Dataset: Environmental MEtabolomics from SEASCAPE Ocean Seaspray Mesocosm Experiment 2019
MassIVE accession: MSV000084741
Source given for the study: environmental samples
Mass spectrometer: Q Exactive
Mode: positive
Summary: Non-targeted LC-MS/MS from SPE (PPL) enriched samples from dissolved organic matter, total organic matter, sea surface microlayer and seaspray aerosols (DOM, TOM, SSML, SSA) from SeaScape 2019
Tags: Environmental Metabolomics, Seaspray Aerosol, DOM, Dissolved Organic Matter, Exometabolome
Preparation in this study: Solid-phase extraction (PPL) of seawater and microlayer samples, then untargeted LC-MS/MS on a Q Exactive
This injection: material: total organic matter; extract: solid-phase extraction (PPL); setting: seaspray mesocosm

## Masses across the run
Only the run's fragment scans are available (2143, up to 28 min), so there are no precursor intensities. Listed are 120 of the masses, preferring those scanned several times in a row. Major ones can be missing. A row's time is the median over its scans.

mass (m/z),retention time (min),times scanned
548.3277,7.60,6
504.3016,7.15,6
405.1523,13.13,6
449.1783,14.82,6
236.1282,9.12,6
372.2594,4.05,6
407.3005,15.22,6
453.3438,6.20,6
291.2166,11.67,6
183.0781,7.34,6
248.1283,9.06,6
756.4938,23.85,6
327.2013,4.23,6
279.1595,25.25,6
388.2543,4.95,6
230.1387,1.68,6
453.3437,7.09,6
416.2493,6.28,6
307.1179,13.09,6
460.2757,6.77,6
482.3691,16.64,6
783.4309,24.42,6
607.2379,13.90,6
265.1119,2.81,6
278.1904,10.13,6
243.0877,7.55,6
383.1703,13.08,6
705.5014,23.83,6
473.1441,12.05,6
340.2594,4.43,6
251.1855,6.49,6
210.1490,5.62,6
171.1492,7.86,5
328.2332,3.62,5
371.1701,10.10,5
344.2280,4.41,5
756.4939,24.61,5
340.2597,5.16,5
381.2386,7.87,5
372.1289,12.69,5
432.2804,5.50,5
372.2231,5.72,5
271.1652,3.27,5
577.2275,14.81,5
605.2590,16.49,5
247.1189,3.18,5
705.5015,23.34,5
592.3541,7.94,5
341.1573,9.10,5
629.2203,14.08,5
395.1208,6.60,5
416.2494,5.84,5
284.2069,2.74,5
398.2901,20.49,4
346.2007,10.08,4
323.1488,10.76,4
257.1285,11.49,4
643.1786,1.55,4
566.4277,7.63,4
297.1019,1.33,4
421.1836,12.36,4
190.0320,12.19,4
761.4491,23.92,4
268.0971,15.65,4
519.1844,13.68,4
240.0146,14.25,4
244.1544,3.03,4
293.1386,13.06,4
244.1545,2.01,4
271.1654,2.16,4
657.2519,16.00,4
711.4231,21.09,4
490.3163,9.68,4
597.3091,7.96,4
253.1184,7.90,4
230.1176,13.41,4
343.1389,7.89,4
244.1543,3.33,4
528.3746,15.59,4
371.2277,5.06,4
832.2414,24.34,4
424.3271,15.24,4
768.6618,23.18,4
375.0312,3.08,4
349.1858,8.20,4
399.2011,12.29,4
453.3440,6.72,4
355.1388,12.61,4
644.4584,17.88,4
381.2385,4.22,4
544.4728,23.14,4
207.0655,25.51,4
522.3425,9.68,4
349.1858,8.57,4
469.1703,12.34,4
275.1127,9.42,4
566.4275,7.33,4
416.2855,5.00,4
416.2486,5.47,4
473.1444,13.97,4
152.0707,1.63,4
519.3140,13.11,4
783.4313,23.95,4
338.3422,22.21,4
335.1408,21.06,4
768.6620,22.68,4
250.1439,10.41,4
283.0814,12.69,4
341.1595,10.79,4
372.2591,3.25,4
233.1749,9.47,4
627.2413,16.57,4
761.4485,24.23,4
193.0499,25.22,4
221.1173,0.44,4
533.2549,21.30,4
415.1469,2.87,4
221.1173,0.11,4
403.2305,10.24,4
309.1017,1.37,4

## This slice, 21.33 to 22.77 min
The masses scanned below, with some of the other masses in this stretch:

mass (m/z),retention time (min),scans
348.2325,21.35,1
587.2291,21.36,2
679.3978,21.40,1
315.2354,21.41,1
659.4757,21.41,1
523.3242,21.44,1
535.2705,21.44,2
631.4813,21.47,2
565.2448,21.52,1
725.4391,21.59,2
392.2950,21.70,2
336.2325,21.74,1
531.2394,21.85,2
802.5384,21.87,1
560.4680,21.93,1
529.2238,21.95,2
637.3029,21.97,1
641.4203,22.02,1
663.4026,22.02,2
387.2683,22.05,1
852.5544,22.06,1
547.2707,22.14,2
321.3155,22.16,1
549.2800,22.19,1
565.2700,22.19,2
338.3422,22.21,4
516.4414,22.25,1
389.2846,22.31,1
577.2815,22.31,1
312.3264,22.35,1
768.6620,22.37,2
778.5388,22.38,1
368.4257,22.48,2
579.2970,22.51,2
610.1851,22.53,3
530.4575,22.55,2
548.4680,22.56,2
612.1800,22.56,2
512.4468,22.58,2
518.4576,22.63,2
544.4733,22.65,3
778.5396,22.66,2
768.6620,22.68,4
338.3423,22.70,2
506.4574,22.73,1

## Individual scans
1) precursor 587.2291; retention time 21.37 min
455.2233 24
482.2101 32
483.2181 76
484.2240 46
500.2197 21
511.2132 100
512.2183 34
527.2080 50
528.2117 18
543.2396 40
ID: Tentative composition C35H31N4O5+. A better scan would help confirm this.
Fragment ions: 511.2132 C33H27N4O2+; 527.2080 C33H27N4O3+; 543.2396 C34H31N4O3+
Structure candidates for C35H30N4O5 [M+H]+, most likely first: C=CC1=C(C)c2cc3[nH]c(c(C=CC(=O)O)c3C)c3c4nc(cc5[nH]c(cc1n2)c(C)c5C=C)C(C)=C4C(=O)C3C(=O)OC, p=0.27; none of these, p=0.73

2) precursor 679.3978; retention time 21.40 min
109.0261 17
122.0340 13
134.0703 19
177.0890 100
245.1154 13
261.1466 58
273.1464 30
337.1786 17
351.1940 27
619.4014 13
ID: Unknown.

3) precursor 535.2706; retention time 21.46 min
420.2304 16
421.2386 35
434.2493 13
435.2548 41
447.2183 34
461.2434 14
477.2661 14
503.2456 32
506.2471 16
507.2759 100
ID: Likely formula C33H34N4O3 ([M+H]+, ion C33H35N4O3+). Class: Tetrapyrroles and derivatives.
Fragment ions: 420.2304 C28H28N4+•; 421.2386 C28H29N4+; 434.2493 C31H32NO+; 435.2548 C29H31N4+; 447.2183 C29H27N4O+; 477.2661 C31H33N4O+; 503.2456 C32H31N4O2+; 507.2759 C32H35N4O2+

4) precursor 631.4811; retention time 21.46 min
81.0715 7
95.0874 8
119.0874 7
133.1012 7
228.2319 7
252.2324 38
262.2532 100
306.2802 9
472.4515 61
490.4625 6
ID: [M+H]+ of PE-Cer 32:2;O2, C34H67N2O6P.
Fragment ions: 133.1012 C10H13+; 228.2319 C14H30NO+; 252.2324 C16H30NO+; 262.2532 C18H32N+; 306.2802 C20H36NO+; 472.4515 C32H58NO+; 490.4625 C32H60NO2+

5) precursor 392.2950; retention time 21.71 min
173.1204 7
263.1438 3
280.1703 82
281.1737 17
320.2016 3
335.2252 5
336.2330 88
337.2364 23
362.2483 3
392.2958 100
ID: Likely formula C27H37NO ([M+H]+, ion C27H38NO+).
Fragment ions: 280.1703 C19H22NO+; 336.2330 C23H30NO+; 392.2958 precursor

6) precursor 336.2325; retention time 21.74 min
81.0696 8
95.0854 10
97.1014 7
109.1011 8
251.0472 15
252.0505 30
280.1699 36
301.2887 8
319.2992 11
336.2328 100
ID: Ion formula C23H30NO+; adduct and structure open. A better scan would help confirm this.
Fragment ions: 81.0696 C6H9+; 95.0854 C7H11+; 97.1014 C7H13+; 109.1011 C8H13+; 280.1699 C19H22NO+; 336.2328 precursor

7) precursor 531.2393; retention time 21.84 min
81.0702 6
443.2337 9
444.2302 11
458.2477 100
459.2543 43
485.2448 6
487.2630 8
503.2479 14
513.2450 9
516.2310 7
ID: By mass alone: 81.0702 C6H9+.

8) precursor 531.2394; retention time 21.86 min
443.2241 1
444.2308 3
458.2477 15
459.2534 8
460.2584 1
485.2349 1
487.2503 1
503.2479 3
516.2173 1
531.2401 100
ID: Formula candidates: C33H31N4O3+ 0.51. The first would be C33H30N4O3 as [M+H]+. Under C33H31N4O3+: assigned product ions: 487.2503 C32H31N4O+, 485.2349 C32H29N4O+, 443.2241 C30H27N4+.

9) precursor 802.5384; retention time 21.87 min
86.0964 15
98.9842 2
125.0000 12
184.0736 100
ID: PC 38:8, C46H76NO8P, [M+H]+; phosphatidylcholine by its class-specific fragments.
Fragment ions: 86.0964 C5H12N+; 125.0000 C2H6O4P+; 184.0736 C5H15NO4P+

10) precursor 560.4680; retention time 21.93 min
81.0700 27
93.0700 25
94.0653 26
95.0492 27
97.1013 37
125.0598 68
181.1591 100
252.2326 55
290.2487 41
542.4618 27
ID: Tentative composition C35H62NO4+.
Fragment ions: 81.0700 C6H9+; 93.0700 C7H9+; 94.0653 C6H8N+; 95.0492 C6H7O+; 97.1013 C7H13+; 125.0598 C7H9O2+; 181.1591 C12H21O+; 252.2326 C16H30NO+; 290.2487 C19H32NO+

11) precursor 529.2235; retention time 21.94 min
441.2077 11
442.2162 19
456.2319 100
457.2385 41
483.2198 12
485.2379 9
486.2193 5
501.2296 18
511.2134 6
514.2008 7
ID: Tentatively Cc1cc(C)c(-c2c3nc(cc4nc(cc5[nH]c(c6c7[nH]c2cc7C(=O)OC6=O)CC5(C)C)C=C4)C=C3)c(C)c1 or a related isomer (C33H28N4O3, [M+H]+).
Fragment ions: 441.2077 C30H25N4+; 442.2162 C32H28NO+; 456.2319 C31H28N4+•; 457.2385 C31H29N4+; 483.2198 C32H27N4O+; 486.2193 C32H28N3O2+; 501.2296 C32H29N4O2+; 511.2134 C33H27N4O2+
Structure candidates for C33H28N4O3 [M+H]+, most likely first: Cc1cc(C)c(-c2c3nc(cc4nc(cc5[nH]c(c6c7[nH]c2cc7C(=O)OC6=O)CC5(C)C)C=C4)C=C3)c(C)c1, p=0.30; C=CC1=C(C)C2=NC1=CC1=NC(=CC3=NC4=C(C(=O)OC(=O)C4=C3C)C3=NC(=C2)C(C)=C3C=CC)C(CC)=C1C (in silico), p=0.03; none of these, p=0.67

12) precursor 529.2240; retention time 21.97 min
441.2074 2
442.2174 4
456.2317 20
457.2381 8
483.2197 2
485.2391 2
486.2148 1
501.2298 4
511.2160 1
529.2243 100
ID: Tentatively Cc1cc(C)c(-c2c3nc(cc4nc(cc5[nH]c(c6c7[nH]c2cc7C(=O)OC6=O)CC5(C)C)C=C4)C=C3)c(C)c1 or a related isomer (C33H28N4O3, [M+H]+).
Fragment ions: 441.2074 C30H25N4+; 442.2174 C32H28NO+; 456.2317 C31H28N4+•; 457.2381 C31H29N4+; 483.2197 C32H27N4O+; 501.2298 C32H29N4O2+; 529.2243 precursor
Structure candidates for C33H28N4O3 [M+H]+, most likely first: Cc1cc(C)c(-c2c3nc(cc4nc(cc5[nH]c(c6c7[nH]c2cc7C(=O)OC6=O)CC5(C)C)C=C4)C=C3)c(C)c1, p=0.30; C=CC1=C(C)C2=NC1=CC1=NC(=CC3=NC4=C(C(=O)OC(=O)C4=C3C)C3=NC(=C2)C(C)=C3C=CC)C(CC)=C1C (in silico), p=0.03; none of these, p=0.67

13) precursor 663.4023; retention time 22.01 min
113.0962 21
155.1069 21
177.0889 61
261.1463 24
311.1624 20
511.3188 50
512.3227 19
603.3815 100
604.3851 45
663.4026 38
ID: Likely formula C42H56O5 ([M+Na]+, ion C42H56NaO5+).
Fragment ions: 113.0962 C7H13O+; 155.1069 C9H15O2+; 177.0889 C9H14NaO2+; 261.1463 C14H22NaO3+; 311.1624 C18H24NaO3+; 511.3188 C33H44NaO3+; 603.3815 C40H52NaO3+; 663.4026 precursor
Structure candidates for C42H56O5 [M+Na]+, most likely first: Crassostreaxanthin A acetate, CC(=O)CC1CC(C)C(C)(CC(=O)C(C)=CC=CC(C)=CC=CC=C(C)C=CC=C(C)C#CC2=C(C)CC(OC(C)=O)CC2(C)C)O1, p=0.33; none of these, p=0.67

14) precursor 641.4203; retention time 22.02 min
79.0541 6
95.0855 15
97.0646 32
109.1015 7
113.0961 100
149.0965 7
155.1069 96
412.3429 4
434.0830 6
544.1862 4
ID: Comes out with scan 13, and the two masses fit one molecule, C42H56O5, as [M+Na]+ there and [M+H]+ here. Tentatively Crassostreaxanthin A acetate, CC(=O)CC1CC(C)C(C)(CC(=O)C(C)=CC=CC(C)=CC=CC=C(C)C=CC=C(C)C#CC2=C(C)CC(OC(C)=O)CC2(C)C)O1 (C42H56O5, [M+H]+).
Fragment ions: 79.0541 C6H7+; 95.0855 C7H11+; 97.0646 C6H9O+; 109.1015 C8H13+; 113.0961 C7H13O+; 149.0965 C10H13O+; 155.1069 C9H15O2+
Structure candidates for C42H56O5 [M+H]+, most likely first: Crassostreaxanthin A acetate, CC(=O)CC1CC(C)C(C)(CC(=O)C(C)=CC=CC(C)=CC=CC=C(C)C=CC=C(C)C#CC2=C(C)CC(OC(C)=O)CC2(C)C)O1, p=0.64; none of these, p=0.36

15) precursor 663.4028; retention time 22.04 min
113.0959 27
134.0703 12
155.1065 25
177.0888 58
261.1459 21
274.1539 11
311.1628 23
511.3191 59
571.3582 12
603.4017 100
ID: Comes out with scan 14, and together they fit one molecule, C42H56O5, as [M+H]+ there and [M+Na]+ here. That would make the ion C42H56NaO5+.
Fragment ions: 113.0959 C7H13O+; 155.1065 C9H15O2+; 177.0888 C9H14NaO2+; 261.1459 C14H22NaO3+; 274.1539 C15H23NaO3+•; 311.1628 C18H24NaO3+; 571.3582 C41H47O2+
Structure candidates for C42H56O5 [M+Na]+, most likely first: Crassostreaxanthin A acetate, CC(=O)CC1CC(C)C(C)(CC(=O)C(C)=CC=CC(C)=CC=CC=C(C)C=CC=C(C)C#CC2=C(C)CC(OC(C)=O)CC2(C)C)O1, p=0.24; none of these, p=0.76

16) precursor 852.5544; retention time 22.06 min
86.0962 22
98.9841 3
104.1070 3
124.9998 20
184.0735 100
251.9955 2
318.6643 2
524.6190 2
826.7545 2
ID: PC 42:11, C50H78NO8P, [M+H]+; phosphatidylcholine by its class-specific fragments.
Fragment ions: 86.0962 C5H12N+; 124.9998 C2H6O4P+; 184.0735 C5H15NO4P+

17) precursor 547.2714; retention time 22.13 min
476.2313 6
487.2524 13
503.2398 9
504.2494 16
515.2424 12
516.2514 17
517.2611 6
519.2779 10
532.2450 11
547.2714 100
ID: Precursor loses CH2O to 517.2611.

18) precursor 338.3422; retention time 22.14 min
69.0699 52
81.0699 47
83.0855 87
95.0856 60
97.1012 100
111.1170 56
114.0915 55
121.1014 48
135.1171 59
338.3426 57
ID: Likely formula C22H43NO ([M+H]+, ion C22H44NO+).
Fragment ions: 69.0699 C5H9+; 81.0699 C6H9+; 83.0855 C6H11+; 95.0856 C7H11+; 97.1012 C7H13+; 111.1170 C8H15+; 114.0915 C6H12NO+; 121.1014 C9H13+; 135.1171 C10H15+; 338.3426 precursor

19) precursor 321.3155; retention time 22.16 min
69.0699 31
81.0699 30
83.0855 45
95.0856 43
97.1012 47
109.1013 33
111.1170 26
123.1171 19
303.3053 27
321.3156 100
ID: Comes out with scan 18, and the two masses fit one molecule, C22H43NO, as [M+H]+ there and [M+H-NH3]+ here. So this ion is probably C22H41O+.
Fragment ions: 69.0699 C5H9+; 81.0699 C6H9+; 83.0855 C6H11+; 95.0856 C7H11+; 97.1012 C7H13+; 109.1013 C8H13+; 111.1170 C8H15+; 123.1171 C9H15+; 303.3053 C22H39+; 321.3156 precursor

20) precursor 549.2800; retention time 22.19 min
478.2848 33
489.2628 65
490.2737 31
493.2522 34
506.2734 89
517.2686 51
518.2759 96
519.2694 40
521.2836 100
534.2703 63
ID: Precursor loses CH2O to 519.2694, HNCO to 506.2734.

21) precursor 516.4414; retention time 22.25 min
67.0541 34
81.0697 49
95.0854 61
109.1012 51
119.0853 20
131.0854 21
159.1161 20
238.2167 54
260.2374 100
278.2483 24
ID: Ion formula C33H58NO3+; adduct and structure open.
Fragment ions: 67.0541 C5H7+; 81.0697 C6H9+; 95.0854 C7H11+; 109.1012 C8H13+; 119.0853 C9H11+; 131.0854 C10H11+; 159.1161 C12H15+; 238.2167 C15H28NO+; 260.2374 C18H30N+; 278.2483 C18H32NO+

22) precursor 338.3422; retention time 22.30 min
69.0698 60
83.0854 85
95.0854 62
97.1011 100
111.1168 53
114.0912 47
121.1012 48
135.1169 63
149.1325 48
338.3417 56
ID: Likely formula C22H43NO ([M+H]+, ion C22H44NO+).
Fragment ions: 69.0698 C5H9+; 83.0854 C6H11+; 95.0854 C7H11+; 97.1011 C7H13+; 111.1168 C8H15+; 114.0912 C6H12NO+; 121.1012 C9H13+; 135.1169 C10H15+; 149.1325 C11H17+; 338.3417 precursor

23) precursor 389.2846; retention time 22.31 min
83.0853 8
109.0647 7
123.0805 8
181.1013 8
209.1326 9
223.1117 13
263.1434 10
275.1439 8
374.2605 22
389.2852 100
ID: Formula candidates: C28H37O+ 0.82. Under C28H37O+: assigned product ions: 275.1439 C20H19O+, 263.1434 C19H19O+, 223.1117 C16H15O+, 209.1326 C16H17+, 181.1013 C14H13+, 123.0805 C8H11O+, 109.0647 C7H9O+, 83.0853 C6H11+.

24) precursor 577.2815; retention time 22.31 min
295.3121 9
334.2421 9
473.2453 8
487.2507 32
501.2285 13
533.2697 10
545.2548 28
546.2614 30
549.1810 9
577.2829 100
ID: Precursor loses CH4O to 545.2548.

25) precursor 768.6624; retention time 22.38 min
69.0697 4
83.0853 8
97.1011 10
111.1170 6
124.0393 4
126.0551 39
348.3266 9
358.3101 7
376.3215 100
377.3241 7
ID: Tentative composition C48H86N3O4+.
Fragment ions: 83.0853 C6H11+; 97.1011 C7H13+; 111.1170 C8H15+; 124.0393 C6H6NO2+; 126.0551 C6H8NO2+; 348.3266 C23H42NO+; 358.3101 C24H40NO+; 376.3215 C24H42NO2+

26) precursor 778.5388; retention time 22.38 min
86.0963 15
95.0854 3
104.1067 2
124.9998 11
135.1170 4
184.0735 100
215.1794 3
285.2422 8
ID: phosphatidylcholine; PC 36:6; C44H76NO8P; [M+H]+.
Fragment ions: 86.0963 C5H12N+; 124.9998 C2H6O4P+; 184.0735 C5H15NO4P+; 285.2422 C17H33O3+

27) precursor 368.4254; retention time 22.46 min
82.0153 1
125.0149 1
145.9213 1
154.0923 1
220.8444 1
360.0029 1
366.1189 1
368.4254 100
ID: Tentative composition C25H54N+.

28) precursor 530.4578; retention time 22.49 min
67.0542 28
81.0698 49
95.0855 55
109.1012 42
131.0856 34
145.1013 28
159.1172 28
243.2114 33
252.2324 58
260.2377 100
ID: Likely formula C34H59NO3 ([M+H]+, ion C34H60NO3+). Class: Fatty Acyls.
Fragment ions: 67.0542 C5H7+; 81.0698 C6H9+; 95.0855 C7H11+; 109.1012 C8H13+; 131.0856 C10H11+; 145.1013 C11H13+; 159.1172 C12H15+; 243.2114 C18H27+; 252.2324 C16H30NO+; 260.2377 C18H30N+

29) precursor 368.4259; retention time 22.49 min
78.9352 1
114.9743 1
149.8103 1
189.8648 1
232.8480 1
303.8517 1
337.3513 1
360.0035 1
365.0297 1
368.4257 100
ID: Tentative composition C25H54N+. A better scan would help confirm this.

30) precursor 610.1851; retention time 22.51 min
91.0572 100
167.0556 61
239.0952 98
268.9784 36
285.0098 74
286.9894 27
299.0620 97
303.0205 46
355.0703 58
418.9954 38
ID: Likely siloxane background ion.

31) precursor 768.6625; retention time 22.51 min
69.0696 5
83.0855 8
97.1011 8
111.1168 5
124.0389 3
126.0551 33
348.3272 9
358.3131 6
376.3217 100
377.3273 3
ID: Tentative composition C48H86N3O4+.
Fragment ions: 69.0696 C5H9+; 83.0855 C6H11+; 97.1011 C7H13+; 111.1168 C8H15+; 126.0551 C6H8NO2+; 348.3272 C23H42NO+; 376.3217 C24H42NO2+

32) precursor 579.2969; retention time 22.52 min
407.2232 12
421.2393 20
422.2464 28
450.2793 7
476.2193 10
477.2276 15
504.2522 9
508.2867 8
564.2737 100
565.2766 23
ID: Likely formula C35H38N4O4 ([M+H]+, ion C35H39N4O4+). Class: Tetrapyrroles and derivatives.
Fragment ions: 421.2393 C28H29N4+; 450.2793 C32H36NO+; 476.2193 C30H28N4O2+•; 477.2276 C30H29N4O2+; 508.2867 C34H38NO3+; 564.2737 C34H36N4O4+•
Structure candidates for C35H38N4O4 [M+H]+, most likely first: CCC1=C(C)C2=NC1=CC1=C(C)C3=C(O)CC(=C4NC(=C(C)C5=NC(=C2)C(C(C)=O)=C5C)C(C)C4CCC(=O)OC)C3=N1, p=0.13; CCC(O)=C1C2=NC(=C1C)C=C1NC(=C3CC(=O)C4=C(C)C(=CC5=NC(=C2)C(C)=C5CC)N=C34)C(CCC(=O)OC)C1C, p=0.06; none of these, p=0.81

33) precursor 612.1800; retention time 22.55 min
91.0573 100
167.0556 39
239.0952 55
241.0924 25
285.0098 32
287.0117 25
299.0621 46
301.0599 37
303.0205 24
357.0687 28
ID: Likely siloxane background ion. A better scan would help confirm this.

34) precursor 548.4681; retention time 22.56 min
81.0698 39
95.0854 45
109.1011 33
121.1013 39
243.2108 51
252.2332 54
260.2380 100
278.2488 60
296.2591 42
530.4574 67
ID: Tentatively the lipid Cer 34:4;O3 (C34H61NO4, [M+H]+).
Fragment ions: 81.0698 C6H9+; 95.0854 C7H11+; 109.1011 C8H13+; 121.1013 C9H13+; 243.2108 C18H27+; 252.2332 C16H30NO+; 260.2380 C18H30N+; 278.2488 C18H32NO+; 296.2591 C18H34NO2+; 530.4574 C34H60NO3+

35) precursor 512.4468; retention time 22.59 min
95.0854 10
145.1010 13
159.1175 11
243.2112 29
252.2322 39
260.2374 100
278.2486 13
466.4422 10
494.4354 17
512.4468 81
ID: Appears at about the same time as scan 34, and together they fit one molecule, C34H61NO4, as [M+H]+ there and [M+H-2H2O]+ here. The ion is then C34H58NO2+.
Fragment ions: 95.0854 C7H11+; 145.1010 C11H13+; 159.1175 C12H15+; 243.2112 C18H27+; 252.2322 C16H30NO+; 260.2374 C18H30N+; 278.2486 C18H32NO+; 466.4422 C33H56N+; 494.4354 C34H56NO+; 512.4468 precursor

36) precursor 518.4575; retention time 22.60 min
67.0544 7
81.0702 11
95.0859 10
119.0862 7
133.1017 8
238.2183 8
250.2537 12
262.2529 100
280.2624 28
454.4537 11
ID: Tentatively the lipid Cer 33:4;O2 (C33H59NO3, [M+H]+).
Fragment ions: 67.0544 C5H7+; 81.0702 C6H9+; 95.0859 C7H11+; 119.0862 C9H11+; 133.1017 C10H13+; 250.2537 C17H32N+; 262.2529 C18H32N+

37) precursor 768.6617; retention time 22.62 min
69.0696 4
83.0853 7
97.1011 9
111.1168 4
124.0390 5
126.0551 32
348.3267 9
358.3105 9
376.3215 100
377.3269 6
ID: Tentative composition C48H86N3O4+.
Fragment ions: 83.0853 C6H11+; 97.1011 C7H13+; 111.1168 C8H15+; 124.0390 C6H6NO2+; 126.0551 C6H8NO2+; 348.3267 C23H42NO+; 358.3105 C24H40NO+; 376.3215 C24H42NO2+

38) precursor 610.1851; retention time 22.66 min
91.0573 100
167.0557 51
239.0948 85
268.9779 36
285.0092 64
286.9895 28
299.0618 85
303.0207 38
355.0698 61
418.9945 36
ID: Likely siloxane background ion.

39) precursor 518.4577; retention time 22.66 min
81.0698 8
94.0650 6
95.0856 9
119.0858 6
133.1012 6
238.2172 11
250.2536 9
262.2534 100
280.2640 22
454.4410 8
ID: Probably Cer 33:4;O2, C33H59NO3, as [M+H]+.
Fragment ions: 81.0698 C6H9+; 94.0650 C6H8N+; 95.0856 C7H11+; 119.0858 C9H11+; 133.1012 C10H13+; 238.2172 C15H28NO+; 250.2536 C17H32N+; 262.2534 C18H32N+; 280.2640 C18H34NO+; 454.4410 C32H56N+

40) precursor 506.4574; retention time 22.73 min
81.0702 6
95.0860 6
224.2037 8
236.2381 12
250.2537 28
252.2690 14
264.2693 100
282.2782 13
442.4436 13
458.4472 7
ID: Fragments are those of a ceramide. Mass fits Cer 18:1;O2/14:2, C32H59NO3, as [M+H]+.
Fragment ions: 81.0702 C6H9+; 95.0860 C7H11+; 236.2381 C16H30N+; 250.2537 C17H32N+; 252.2690 C17H34N+; 264.2693 C18H34N+; 282.2782 C18H36NO+

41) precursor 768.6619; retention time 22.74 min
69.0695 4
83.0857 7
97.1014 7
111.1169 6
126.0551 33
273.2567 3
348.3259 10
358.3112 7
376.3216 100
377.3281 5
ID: Tentative composition C48H86N3O4+.
Fragment ions: 83.0857 C6H11+; 97.1014 C7H13+; 111.1169 C8H15+; 126.0551 C6H8NO2+; 348.3259 C23H42NO+; 358.3112 C24H40NO+; 376.3216 C24H42NO2+

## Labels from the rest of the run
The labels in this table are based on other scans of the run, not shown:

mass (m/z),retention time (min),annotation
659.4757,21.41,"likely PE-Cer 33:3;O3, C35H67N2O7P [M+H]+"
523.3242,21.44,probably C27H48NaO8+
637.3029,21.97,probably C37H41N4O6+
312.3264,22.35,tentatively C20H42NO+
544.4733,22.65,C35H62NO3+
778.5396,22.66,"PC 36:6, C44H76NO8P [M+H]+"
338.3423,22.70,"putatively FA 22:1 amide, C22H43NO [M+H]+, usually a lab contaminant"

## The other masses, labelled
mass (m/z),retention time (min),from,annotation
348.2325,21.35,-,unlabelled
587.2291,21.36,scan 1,tentatively C35H31N4O5+
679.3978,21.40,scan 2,unlabelled
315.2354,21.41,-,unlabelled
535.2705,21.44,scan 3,probably C33H34N4O3 [M+H]+
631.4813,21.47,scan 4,"PE-Cer 32:2;O2, C34H67N2O6P [M+H]+"
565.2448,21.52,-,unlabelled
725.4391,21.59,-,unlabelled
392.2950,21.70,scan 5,probably C27H37NO [M+H]+
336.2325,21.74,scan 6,probably C23H30NO+
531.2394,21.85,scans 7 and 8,unlabelled
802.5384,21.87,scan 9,"PC 38:8, C46H76NO8P [M+H]+"
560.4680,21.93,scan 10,tentatively C35H62NO4+
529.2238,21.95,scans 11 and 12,"tentatively Cc1cc(C)c(-c2c3nc(cc4nc(cc5[nH]c(c6c7[nH]c2cc7C(=O)OC6=O)CC5(C)C)C=C4)C=C3)c(C)c1 or an isomer, C33H28N4O3 [M+H]+"
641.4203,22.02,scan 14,"tentatively Crassostreaxanthin A acetate, C42H56O5 [M+H]+"
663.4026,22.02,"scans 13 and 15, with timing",probably [M+Na]+ of the molecule that gives 641.4203 (tentatively Crassostreaxanthin A acetate)
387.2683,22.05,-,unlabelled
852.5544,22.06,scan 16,"PC 42:11, C50H78NO8P [M+H]+"
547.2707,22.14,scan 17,unlabelled
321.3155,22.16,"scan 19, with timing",probably [M+H-NH3]+ of the molecule that gives 338.3422 (C22H43NO)
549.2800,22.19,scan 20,unlabelled
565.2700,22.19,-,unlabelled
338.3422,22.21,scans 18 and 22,probably C22H43NO [M+H]+
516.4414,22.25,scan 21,C33H58NO3+
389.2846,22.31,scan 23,unlabelled
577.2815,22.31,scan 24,unlabelled
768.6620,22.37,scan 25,tentatively C48H86N3O4+
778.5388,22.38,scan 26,"PC 36:6, C44H76NO8P [M+H]+"
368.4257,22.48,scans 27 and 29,tentatively C25H54N+
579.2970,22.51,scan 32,probably C35H38N4O4 [M+H]+
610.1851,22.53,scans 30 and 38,probably a siloxane background ion
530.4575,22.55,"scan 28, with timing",probably [M+H-H2O]+ of the molecule that gives 548.4680 (tentatively Cer 34:4;O3)
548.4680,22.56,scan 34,"tentatively Cer 34:4;O3, C34H61NO4 [M+H]+"
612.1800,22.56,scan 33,probably a siloxane background ion
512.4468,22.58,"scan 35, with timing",probably [M+H-2H2O]+ of the molecule that gives 548.4680 (tentatively Cer 34:4;O3)
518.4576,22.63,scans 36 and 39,"likely Cer 33:4;O2, C33H59NO3 [M+H]+"
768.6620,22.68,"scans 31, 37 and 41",tentatively C48H86N3O4+
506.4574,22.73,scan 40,"Cer 18:1;O2/14:2, C32H59NO3 [M+H]+"

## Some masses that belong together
- At 22.02 min, 2 masses probably come from one molecule, tentatively Crassostreaxanthin A acetate (C42H56O5): 641.4203 [M+H]+ and 663.4026 [M+Na]+.
- At 22.21 min, 2 masses probably come from one molecule, C22H43NO: 338.3422 [M+H]+ and 321.3155 [M+H-NH3]+.
- At 22.56 min, 3 masses probably come from one molecule, tentatively Cer 34:4;O3 (C34H61NO4): 548.4680 [M+H]+, 530.4575 [M+H-H2O]+ and 512.4468 [M+H-2H2O]+.